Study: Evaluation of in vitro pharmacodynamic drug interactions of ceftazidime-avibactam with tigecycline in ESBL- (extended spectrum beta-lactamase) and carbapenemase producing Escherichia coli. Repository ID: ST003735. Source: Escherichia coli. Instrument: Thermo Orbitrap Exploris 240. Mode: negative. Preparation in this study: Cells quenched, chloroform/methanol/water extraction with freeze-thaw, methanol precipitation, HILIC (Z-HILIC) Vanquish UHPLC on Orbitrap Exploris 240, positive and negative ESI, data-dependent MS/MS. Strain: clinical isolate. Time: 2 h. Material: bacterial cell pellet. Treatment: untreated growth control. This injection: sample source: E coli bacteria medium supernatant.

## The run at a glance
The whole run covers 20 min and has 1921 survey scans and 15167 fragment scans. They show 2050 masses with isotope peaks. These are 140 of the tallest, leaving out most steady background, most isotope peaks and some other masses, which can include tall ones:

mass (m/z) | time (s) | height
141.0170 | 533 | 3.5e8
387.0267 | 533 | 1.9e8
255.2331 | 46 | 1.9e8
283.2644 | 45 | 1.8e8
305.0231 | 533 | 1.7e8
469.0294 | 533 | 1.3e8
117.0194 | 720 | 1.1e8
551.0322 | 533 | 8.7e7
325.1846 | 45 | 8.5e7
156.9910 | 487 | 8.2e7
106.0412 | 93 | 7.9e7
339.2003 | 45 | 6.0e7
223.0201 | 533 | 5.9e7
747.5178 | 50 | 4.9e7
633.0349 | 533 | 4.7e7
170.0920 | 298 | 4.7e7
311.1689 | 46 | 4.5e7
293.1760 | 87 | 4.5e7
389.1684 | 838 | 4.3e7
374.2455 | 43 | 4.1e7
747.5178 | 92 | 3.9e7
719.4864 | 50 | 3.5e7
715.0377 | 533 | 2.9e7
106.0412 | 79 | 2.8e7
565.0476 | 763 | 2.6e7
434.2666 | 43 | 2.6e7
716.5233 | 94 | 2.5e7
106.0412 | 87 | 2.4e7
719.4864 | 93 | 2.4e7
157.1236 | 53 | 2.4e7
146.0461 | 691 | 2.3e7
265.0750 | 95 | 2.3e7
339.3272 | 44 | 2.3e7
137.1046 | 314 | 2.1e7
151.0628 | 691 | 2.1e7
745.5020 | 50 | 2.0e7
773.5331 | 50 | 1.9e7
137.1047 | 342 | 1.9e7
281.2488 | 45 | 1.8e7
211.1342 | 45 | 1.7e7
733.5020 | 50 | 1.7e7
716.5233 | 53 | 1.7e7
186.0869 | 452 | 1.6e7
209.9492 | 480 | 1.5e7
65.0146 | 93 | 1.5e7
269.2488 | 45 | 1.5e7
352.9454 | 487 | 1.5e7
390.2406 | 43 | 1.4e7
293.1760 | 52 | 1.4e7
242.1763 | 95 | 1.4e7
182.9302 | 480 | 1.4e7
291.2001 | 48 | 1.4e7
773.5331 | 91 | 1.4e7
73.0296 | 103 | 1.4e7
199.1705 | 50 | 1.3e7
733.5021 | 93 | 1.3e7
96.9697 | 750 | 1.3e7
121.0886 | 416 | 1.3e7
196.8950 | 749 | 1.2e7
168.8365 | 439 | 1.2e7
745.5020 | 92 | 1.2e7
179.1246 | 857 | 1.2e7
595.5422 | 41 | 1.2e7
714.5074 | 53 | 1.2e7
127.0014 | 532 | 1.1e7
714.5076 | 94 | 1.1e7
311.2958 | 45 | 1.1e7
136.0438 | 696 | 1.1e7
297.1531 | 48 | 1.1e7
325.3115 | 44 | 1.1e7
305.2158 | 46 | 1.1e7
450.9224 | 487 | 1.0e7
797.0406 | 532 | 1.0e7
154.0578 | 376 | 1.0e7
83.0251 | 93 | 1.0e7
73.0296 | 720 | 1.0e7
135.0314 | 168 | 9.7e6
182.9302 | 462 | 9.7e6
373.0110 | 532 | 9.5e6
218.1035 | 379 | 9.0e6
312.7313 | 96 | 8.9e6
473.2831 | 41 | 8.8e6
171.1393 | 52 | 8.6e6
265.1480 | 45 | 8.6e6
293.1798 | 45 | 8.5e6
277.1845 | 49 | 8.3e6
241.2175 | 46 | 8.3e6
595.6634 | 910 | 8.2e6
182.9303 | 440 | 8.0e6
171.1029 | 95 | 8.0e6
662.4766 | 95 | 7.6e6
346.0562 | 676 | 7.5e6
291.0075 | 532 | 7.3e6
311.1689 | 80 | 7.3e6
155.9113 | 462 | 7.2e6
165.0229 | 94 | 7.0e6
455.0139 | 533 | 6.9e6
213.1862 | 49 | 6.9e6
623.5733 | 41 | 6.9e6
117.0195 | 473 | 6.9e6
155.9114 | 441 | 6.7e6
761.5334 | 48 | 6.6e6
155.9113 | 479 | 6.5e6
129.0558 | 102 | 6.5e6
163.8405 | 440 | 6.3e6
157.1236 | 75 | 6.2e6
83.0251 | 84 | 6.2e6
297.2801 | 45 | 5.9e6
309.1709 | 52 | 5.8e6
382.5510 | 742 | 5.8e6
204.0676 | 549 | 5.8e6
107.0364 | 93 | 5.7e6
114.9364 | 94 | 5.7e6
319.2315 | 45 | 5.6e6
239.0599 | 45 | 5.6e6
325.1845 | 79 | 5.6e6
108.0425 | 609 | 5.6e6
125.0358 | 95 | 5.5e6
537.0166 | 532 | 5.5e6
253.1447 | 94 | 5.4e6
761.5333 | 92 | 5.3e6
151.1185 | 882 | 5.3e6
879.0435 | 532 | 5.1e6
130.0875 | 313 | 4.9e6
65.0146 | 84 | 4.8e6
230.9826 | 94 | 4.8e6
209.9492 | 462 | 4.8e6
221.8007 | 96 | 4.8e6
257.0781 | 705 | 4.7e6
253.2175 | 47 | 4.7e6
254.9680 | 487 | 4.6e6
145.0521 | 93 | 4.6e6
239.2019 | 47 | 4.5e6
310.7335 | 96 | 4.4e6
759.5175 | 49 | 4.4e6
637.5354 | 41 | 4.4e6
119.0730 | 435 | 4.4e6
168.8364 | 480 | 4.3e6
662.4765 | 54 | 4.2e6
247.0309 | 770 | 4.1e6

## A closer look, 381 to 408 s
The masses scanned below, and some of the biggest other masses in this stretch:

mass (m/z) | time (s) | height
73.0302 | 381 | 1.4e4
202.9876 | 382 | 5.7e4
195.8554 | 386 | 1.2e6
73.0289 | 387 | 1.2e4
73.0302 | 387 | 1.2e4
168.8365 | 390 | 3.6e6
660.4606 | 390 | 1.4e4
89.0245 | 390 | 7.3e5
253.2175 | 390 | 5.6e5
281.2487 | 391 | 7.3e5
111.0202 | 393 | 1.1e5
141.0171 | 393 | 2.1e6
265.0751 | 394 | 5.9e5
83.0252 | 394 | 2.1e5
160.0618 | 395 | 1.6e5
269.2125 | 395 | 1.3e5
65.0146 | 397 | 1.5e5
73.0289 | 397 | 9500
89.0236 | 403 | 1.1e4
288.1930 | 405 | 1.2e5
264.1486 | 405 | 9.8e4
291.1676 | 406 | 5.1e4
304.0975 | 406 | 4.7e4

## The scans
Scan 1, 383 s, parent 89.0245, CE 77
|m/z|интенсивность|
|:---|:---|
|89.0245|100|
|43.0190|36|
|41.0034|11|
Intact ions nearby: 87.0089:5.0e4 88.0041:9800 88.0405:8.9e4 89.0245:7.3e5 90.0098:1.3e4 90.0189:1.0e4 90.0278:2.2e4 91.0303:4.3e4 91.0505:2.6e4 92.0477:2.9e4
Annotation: Ion formula C3H5O3-; adduct and structure open. Confidence 1.00.
Peak assignments: m/z 89.0245 precursor | m/z 43.0190 C2H3O- loss of CH2O2 | m/z 41.0034 C2HO- loss of CH4O2

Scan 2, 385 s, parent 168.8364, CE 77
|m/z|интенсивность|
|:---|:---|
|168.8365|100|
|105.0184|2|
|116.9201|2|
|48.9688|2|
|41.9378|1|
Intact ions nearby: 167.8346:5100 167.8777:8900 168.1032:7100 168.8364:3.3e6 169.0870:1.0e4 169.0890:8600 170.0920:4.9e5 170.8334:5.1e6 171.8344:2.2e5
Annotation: Reads as inorganic or metal-containing ion. Confidence 0.65.

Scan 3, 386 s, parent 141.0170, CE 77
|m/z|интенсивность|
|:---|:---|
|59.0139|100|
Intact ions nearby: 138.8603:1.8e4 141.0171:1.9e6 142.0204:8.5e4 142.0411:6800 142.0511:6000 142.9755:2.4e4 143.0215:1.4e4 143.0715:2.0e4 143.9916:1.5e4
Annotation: Best ion formula, uncertain: C4H6NaO4-. This ion alone may not settle the call. Confidence 0.90.
Peak assignments: m/z 59.0139 C2H3O2- loss of C2H3NaO2

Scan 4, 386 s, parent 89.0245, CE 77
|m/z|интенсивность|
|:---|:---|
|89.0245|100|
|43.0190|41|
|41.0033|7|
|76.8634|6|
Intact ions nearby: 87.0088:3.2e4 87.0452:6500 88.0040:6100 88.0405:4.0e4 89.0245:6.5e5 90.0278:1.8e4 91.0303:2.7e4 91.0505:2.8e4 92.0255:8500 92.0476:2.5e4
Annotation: Ion formula C3H5O3-; adduct and structure open. Confidence 1.00.
Peak assignments: m/z 89.0245 precursor | m/z 43.0190 C2H3O- loss of CH2O2 | m/z 41.0033 C2HO- loss of CH4O2

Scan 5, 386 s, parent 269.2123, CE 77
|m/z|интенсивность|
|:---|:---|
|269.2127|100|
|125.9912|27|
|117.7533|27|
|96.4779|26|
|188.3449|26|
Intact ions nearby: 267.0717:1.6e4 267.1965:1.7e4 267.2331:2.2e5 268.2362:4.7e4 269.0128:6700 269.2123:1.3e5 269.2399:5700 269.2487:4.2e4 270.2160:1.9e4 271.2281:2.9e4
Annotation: Best ion formula, uncertain: C16H29O3-. This scan alone may not settle the call.

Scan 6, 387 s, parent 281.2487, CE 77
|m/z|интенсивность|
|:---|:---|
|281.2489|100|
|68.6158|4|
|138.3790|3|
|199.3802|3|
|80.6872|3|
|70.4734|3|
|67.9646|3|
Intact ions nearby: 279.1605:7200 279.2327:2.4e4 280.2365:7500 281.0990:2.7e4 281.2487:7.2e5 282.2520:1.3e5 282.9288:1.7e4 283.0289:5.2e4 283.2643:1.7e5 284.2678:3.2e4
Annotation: Ion formula C18H33O2-; adduct and structure open. This scan alone may not settle the call.

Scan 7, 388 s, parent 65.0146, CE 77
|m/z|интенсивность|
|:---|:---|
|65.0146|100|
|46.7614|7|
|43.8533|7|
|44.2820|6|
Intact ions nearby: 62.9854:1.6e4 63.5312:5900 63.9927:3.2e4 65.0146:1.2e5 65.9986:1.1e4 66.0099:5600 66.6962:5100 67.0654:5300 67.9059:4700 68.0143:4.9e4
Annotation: Ion formula C3HN2-; adduct and structure open. This scan alone may not settle the call.

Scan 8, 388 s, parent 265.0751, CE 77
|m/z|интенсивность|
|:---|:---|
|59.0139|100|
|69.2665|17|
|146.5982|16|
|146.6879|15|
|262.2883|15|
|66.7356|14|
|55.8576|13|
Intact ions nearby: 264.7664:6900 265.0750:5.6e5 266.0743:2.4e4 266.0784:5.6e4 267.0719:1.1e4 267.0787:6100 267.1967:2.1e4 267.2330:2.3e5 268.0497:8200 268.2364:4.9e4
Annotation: Ion C10H17O6S-, likely [M-H]- of C10H18O6S; structure open. This scan alone may not settle the call. Confidence 0.73.
Peak assignments: m/z 59.0139 C2H3O2-

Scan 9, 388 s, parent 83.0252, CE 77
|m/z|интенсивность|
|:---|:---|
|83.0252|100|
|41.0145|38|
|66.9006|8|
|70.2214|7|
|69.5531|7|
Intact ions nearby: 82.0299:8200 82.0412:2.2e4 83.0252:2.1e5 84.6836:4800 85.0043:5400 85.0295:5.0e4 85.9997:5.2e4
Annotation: Ion formula C3H3N2O-; adduct and structure open. Confidence 1.00.

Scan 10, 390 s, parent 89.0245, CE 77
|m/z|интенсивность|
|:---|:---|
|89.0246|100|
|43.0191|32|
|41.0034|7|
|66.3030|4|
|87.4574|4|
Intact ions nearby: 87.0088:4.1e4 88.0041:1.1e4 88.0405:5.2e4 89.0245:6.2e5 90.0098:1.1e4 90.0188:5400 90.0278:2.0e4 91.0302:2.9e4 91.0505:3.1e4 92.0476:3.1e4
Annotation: Ion formula C3H5O3-; adduct and structure open. Confidence 1.00.
Peak assignments: m/z 89.0246 precursor | m/z 43.0191 C2H3O- loss of CH2O2 | m/z 41.0034 C2HO- loss of CH4O2

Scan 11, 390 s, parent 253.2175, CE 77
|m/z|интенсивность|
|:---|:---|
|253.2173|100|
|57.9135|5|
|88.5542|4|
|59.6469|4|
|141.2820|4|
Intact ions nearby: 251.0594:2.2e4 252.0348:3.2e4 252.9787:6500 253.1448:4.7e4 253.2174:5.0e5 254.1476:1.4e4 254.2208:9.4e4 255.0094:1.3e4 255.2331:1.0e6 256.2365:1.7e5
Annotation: Ion formula C16H29O2-; adduct and structure open. This scan alone may not settle the call.

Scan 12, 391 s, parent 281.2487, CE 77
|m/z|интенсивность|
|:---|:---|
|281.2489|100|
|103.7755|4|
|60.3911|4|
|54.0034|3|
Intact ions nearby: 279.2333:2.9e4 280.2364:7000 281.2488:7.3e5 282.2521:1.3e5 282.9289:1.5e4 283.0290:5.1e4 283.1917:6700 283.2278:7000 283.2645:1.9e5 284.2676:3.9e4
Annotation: Ion formula C18H33O2-; adduct and structure open. This scan alone may not settle the call.

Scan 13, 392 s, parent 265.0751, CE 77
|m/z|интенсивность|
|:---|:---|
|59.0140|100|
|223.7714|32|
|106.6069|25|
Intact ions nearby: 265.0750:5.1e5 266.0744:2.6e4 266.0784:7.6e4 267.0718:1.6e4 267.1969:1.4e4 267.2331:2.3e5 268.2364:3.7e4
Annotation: Best ion formula, uncertain: C10H17O6S-. This scan alone may not settle the call. Confidence 0.86.
Peak assignments: m/z 59.0140 C2H3O2-

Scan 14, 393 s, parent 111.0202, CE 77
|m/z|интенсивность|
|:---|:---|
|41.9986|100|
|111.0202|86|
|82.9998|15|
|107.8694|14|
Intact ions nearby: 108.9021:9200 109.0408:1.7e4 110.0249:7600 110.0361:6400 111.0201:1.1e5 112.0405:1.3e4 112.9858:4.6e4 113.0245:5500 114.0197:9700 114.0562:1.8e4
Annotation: Ion formula C4H3N2O2-; adduct and structure open. Confidence 0.99.
Peak assignments: m/z 111.0202 precursor | m/z 41.9986 CNO- loss of C3H3NO

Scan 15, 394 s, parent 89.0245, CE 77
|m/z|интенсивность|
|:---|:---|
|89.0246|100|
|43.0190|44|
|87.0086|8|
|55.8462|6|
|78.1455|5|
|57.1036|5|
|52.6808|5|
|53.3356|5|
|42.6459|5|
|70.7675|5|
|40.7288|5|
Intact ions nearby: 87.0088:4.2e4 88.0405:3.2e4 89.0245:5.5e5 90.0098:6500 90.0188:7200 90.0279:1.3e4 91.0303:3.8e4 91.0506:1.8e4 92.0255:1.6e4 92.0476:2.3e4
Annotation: Ion formula C3H5O3-; adduct and structure open.

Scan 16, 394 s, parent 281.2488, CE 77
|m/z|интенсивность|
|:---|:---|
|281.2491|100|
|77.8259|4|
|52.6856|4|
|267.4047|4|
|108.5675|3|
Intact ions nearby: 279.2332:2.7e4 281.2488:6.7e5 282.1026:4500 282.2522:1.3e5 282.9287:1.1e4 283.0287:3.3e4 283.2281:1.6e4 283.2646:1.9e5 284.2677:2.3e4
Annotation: Ion formula C18H33O2-; adduct and structure open. This scan alone may not settle the call.

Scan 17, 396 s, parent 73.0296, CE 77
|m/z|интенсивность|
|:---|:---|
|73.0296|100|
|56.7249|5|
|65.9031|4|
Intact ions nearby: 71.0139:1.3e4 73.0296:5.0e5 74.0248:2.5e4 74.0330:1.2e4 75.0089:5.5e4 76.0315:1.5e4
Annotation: Best ion formula, uncertain: C3H5O2-. This scan alone may not settle the call.

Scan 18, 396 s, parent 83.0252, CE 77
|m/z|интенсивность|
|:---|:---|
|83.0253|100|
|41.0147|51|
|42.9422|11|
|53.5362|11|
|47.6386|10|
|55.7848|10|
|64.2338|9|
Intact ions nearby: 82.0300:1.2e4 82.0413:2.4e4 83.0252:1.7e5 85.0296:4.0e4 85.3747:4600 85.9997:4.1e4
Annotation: Ion formula C3H3N2O-; adduct and structure open.

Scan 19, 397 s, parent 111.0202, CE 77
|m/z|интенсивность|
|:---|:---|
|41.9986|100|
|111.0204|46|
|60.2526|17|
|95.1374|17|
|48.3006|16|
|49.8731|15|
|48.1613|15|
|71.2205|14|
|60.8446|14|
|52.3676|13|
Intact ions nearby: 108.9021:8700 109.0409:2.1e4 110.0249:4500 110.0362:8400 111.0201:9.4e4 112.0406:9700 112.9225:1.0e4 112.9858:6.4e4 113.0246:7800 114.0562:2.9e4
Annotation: Ion formula C4H3N2O2-; adduct and structure open. This scan alone may not settle the call.

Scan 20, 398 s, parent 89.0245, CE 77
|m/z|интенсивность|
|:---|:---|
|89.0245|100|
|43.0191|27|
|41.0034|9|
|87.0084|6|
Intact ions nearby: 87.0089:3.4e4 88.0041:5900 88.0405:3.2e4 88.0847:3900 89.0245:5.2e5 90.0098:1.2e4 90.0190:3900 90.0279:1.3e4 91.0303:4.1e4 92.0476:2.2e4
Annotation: Ion formula C3H5O3-; adduct and structure open. Confidence 1.00.
Peak assignments: m/z 89.0245 precursor | m/z 43.0191 C2H3O- loss of CH2O2 | m/z 41.0034 C2HO- loss of CH4O2

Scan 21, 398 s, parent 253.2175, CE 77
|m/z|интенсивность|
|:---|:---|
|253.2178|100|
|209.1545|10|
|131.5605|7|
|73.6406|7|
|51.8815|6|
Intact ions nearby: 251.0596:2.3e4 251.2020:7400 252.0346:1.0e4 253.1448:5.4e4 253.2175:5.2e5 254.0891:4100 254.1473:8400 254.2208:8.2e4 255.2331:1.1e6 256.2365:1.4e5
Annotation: Ion formula C16H29O2-; adduct and structure open. This scan alone may not settle the call.

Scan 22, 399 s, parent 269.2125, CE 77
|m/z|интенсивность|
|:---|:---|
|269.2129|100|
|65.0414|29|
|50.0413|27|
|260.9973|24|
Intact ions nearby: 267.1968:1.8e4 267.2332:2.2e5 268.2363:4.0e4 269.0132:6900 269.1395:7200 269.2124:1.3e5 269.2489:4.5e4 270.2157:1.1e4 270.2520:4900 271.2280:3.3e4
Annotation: Best ion formula, uncertain: C16H29O3-. This scan alone may not settle the call.

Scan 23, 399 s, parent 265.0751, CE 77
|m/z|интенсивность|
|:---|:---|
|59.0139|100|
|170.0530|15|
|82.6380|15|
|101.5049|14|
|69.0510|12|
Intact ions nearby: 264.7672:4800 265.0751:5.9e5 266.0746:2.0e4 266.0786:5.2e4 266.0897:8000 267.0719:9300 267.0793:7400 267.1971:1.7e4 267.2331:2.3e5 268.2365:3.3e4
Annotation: Best ion formula, uncertain: C10H17O6S-. Confidence 0.54.
Peak assignments: m/z 59.0139 C2H3O2-

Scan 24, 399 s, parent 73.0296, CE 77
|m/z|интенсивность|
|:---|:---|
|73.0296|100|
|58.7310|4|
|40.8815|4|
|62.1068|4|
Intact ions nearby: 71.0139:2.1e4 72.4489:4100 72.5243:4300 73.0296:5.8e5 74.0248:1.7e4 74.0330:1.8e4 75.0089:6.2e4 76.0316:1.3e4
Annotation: Ion formula C3H5O2-; adduct and structure open. This scan alone may not settle the call.

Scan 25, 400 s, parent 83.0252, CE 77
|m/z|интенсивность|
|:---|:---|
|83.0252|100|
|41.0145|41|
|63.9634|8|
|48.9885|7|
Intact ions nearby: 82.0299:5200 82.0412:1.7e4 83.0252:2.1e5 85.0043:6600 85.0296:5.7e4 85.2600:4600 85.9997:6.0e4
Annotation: Ion C3H3N2O-, likely [M-H]- of C3H4N2O; structure open. Confidence 0.95.
Possible structures for C3H4N2O [M-H]- (probability): N-cyanoacetamide, CC(=O)NC#N (0.22) | 1,3-Dihydroimidazol-2-one, O=c1[nH]cc[nH]1 (0.06) | Cyanoacetamide, N#CCC(N)=O (0.04) | something else (0.68)

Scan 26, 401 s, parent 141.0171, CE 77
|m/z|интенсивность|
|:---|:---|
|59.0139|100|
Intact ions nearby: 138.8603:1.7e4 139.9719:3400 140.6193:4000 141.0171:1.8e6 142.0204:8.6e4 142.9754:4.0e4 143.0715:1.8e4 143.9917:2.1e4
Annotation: Best ion formula, uncertain: C4H6NaO4-. This ion alone may not settle the call. Confidence 0.90.
Peak assignments: m/z 59.0139 C2H3O2- loss of C2H3NaO2

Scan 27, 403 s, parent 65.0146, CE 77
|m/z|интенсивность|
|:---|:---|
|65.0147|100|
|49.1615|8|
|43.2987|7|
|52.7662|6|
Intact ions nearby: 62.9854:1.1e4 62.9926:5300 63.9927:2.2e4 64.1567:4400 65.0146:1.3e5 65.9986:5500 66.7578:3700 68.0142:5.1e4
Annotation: Ion formula C3HN2-; adduct and structure open. This scan alone may not settle the call.

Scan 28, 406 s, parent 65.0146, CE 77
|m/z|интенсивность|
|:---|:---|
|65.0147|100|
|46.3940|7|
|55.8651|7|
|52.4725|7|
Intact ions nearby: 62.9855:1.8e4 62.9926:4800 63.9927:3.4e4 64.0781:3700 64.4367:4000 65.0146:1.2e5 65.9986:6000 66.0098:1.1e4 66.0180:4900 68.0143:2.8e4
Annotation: Best ion formula, uncertain: C3HN2-. This scan alone may not settle the call.

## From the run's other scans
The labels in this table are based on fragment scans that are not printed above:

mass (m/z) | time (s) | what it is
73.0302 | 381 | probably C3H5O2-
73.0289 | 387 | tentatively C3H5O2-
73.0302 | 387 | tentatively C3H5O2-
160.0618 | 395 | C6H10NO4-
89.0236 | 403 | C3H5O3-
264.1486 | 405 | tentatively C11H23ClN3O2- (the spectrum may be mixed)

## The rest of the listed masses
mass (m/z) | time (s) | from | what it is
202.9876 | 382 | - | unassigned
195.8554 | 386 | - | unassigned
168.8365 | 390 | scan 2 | probably an inorganic or metal-containing ion
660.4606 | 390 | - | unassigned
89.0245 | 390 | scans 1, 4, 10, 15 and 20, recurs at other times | C3H5O3- (perhaps background, or a peak's tail)
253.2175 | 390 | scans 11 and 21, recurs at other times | probably C16H29O2- (perhaps background, or a peak's tail)
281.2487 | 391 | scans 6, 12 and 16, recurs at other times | probably C18H33O2- (perhaps background, or a peak's tail)
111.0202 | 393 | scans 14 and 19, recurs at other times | C4H3N2O2- (perhaps background, or a peak's tail)
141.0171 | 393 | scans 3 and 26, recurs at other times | tentatively C4H6NaO4- (perhaps background, or a peak's tail)
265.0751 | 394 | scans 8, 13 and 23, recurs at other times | probably C10H18O6S [M-H]- (perhaps background, or a peak's tail)
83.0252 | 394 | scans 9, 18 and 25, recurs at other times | probably C3H4N2O [M-H]- (perhaps background, or a peak's tail)
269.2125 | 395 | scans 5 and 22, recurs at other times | tentatively C16H29O3- (perhaps background, or a peak's tail)
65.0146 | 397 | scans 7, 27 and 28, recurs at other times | probably C3HN2- (perhaps background, or a peak's tail)
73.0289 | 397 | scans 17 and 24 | tentatively C3H5O2-
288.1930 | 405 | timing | probably [M+CH3COO]- of the molecule that gives 264.1486 (tentatively C11H23N3O2)
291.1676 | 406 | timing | probably [M+NO3]- of the molecule that gives 264.1486 (tentatively C11H23N3O2)
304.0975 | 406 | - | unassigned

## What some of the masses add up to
- At 405 s, 3 masses probably come from one molecule, C11H23N3O2: 264.1486 [M+Cl]-, 288.1930 [M+CH3COO]- and 291.1676 [M+NO3]-.